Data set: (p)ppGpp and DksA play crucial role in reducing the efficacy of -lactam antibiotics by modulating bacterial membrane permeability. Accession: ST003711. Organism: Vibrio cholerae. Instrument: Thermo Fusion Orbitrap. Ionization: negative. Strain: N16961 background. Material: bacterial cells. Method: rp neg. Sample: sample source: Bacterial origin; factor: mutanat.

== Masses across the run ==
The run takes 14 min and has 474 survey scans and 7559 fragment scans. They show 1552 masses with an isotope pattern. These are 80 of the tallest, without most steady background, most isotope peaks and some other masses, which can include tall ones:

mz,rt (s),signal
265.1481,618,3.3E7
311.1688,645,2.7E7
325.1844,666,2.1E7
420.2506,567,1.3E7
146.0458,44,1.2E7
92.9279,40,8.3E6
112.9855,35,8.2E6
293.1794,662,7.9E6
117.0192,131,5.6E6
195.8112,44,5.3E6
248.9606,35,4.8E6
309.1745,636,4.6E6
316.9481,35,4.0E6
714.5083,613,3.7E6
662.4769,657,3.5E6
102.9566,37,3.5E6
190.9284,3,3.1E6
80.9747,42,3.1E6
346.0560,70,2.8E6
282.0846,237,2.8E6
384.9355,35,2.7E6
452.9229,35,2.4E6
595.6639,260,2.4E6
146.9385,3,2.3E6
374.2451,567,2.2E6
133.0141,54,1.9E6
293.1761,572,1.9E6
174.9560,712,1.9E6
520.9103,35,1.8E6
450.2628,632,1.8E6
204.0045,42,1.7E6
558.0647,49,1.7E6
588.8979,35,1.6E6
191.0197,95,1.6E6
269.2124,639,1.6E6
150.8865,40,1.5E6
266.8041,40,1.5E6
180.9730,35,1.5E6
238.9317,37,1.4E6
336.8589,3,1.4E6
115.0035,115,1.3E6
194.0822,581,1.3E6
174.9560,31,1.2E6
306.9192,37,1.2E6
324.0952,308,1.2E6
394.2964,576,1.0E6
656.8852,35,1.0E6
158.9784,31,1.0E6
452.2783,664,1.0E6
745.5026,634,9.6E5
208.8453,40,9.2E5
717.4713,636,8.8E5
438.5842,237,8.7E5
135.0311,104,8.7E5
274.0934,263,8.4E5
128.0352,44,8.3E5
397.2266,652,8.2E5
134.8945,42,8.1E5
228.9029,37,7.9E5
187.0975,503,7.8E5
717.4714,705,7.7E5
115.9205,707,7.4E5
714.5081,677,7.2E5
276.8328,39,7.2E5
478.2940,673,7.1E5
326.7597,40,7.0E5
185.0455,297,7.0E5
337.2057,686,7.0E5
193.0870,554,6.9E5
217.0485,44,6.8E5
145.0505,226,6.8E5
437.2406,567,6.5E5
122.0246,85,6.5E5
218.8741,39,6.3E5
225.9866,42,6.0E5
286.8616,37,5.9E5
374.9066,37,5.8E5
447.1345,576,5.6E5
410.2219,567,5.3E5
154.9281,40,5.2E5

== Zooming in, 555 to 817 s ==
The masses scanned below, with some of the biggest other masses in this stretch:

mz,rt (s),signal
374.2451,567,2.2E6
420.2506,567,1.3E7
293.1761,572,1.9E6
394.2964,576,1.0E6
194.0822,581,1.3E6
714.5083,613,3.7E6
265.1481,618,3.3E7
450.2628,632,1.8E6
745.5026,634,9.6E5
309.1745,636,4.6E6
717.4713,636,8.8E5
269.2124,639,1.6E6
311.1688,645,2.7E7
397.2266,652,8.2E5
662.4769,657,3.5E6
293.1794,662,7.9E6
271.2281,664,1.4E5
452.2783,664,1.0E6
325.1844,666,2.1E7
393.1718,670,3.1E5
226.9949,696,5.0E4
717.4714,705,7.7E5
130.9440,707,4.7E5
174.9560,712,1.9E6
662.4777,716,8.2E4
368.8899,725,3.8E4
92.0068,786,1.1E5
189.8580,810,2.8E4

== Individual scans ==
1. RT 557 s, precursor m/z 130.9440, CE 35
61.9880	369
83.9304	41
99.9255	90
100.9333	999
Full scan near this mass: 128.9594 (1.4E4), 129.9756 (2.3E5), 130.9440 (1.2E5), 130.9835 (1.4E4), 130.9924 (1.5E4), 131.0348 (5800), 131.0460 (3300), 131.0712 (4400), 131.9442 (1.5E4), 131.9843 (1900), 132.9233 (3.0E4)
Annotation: Likely inorganic or metal-containing ion. Confidence 0.80.

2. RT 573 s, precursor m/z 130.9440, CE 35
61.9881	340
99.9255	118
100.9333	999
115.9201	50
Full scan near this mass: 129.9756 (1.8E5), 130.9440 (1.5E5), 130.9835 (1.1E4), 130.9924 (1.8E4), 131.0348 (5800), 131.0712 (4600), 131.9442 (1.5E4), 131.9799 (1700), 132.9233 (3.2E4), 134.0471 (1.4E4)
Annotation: Likely inorganic or metal-containing ion. Confidence 0.80.

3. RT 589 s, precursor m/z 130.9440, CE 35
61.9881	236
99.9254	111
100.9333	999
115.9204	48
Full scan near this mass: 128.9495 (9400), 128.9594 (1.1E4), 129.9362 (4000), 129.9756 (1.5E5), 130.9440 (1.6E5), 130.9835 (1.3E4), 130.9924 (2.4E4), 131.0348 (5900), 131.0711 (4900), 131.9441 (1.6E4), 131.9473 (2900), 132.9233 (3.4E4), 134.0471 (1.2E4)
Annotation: Likely inorganic or metal-containing ion. Confidence 0.80.

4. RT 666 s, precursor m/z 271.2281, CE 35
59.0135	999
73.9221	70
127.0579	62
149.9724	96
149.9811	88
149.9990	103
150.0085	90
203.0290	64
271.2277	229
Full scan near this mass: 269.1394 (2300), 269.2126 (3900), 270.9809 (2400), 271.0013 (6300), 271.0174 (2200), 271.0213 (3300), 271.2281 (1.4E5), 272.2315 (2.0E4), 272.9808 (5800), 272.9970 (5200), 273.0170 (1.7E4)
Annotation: The ion is C16H31O3-. Confidence 0.99.
Assigned peaks:
  m/z 271.2277 C16H31O3- (precursor)
  m/z 59.0135 C2H3O2-

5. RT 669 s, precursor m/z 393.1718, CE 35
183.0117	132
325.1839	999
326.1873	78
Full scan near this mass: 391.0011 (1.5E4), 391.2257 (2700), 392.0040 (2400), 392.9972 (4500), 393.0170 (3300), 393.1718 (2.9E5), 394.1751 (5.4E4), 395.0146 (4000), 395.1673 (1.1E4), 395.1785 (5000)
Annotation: Ion C19H30NaO5S-, likely [M-H+HCOONa]- of C18H30O3S; structure open. Confidence 0.92. Likely class: Benzene and substituted derivatives. Another ion of the same compound would help confirm this.
Assigned peaks:
  m/z 325.1839 C18H29O3S- loss of CHNaO2
  m/z 183.0117 C8H7O3S-

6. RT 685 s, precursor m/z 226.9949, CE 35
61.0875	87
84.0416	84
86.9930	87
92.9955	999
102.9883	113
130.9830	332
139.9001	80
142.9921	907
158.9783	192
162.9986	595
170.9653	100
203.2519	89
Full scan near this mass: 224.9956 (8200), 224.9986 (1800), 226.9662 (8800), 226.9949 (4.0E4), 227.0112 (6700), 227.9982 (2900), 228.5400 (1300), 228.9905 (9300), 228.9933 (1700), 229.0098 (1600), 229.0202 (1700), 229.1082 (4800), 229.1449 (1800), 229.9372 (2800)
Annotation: The ion is C5H2F7O2-. Confidence 0.99.
Assigned peaks:
  m/z 162.9986 C4HF6- loss of CHFO2
  m/z 142.9921 C4F5- loss of CH2F2O2
  m/z 92.9955 C3F3-

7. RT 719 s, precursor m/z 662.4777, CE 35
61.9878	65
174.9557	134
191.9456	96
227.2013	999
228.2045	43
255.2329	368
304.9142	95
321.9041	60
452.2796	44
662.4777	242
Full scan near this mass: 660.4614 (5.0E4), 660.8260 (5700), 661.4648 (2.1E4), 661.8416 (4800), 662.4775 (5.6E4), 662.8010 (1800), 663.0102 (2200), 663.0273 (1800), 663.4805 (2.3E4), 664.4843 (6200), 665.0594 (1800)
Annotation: Ion C35H69NO8P-, likely [M-H]- of C35H70NO8P; structure open. Confidence 0.95.
Assigned peaks:
  m/z 662.4777 C35H69NO8P- (precursor)
  m/z 255.2329 C16H31O2-
  m/z 227.2013 C14H27O2-

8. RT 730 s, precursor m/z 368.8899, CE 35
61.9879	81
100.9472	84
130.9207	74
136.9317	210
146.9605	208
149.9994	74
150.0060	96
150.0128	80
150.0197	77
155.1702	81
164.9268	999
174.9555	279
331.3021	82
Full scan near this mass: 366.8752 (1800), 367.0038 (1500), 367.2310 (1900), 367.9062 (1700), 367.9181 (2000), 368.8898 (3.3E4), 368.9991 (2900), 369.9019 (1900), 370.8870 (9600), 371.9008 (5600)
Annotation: Likely inorganic or metal-containing ion. Confidence 0.80.

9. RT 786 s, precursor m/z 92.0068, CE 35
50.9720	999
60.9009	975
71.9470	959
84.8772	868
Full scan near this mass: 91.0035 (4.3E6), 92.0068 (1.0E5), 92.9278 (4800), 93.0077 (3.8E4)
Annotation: Likely inorganic or metal-containing ion. Confidence 0.65.

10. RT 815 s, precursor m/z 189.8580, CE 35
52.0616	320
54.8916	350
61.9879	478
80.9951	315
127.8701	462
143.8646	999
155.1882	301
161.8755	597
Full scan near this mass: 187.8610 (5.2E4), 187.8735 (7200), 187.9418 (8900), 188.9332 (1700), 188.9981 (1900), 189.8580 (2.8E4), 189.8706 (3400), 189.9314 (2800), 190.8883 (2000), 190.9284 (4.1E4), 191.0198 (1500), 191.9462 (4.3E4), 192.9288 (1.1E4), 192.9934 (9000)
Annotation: Likely inorganic or metal-containing ion. Confidence 0.80.

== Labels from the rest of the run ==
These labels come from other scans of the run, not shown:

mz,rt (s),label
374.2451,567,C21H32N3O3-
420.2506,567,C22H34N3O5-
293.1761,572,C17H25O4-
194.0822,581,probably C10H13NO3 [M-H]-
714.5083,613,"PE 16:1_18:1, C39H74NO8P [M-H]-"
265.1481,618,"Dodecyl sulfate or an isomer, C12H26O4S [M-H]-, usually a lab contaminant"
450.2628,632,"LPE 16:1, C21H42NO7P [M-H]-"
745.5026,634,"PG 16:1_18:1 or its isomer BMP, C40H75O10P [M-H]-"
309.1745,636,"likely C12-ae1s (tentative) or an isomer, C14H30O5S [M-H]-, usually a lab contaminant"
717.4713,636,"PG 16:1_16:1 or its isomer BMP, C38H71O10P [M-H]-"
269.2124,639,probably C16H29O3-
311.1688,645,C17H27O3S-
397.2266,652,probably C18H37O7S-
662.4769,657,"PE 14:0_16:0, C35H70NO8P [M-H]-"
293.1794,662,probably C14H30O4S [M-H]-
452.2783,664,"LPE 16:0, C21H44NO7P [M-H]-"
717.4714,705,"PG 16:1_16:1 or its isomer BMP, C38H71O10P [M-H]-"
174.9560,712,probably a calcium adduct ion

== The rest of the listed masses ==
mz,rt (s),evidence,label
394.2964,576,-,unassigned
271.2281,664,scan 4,C16H31O3-
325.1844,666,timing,probably [M-H]- of the molecule that gives 393.1718 (C18H30O3S)
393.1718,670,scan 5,probably C18H30O3S [M-H+HCOONa]-
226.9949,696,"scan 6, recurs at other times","C5H2F7O2- (perhaps background, or a peak's tail)"
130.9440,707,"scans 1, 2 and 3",probably an inorganic or metal-containing ion
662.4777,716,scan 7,probably C35H70NO8P [M-H]-
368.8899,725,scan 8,probably an inorganic or metal-containing ion
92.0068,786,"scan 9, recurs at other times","probably an inorganic or metal-containing ion (perhaps background, or a peak's tail)"
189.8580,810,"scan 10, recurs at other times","probably an inorganic or metal-containing ion (perhaps background, or a peak's tail)"

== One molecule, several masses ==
- At 670 s, 2 masses probably come from one molecule, C18H30O3S: 393.1718 [M-H+HCOONa]- and 325.1844 [M-H]-.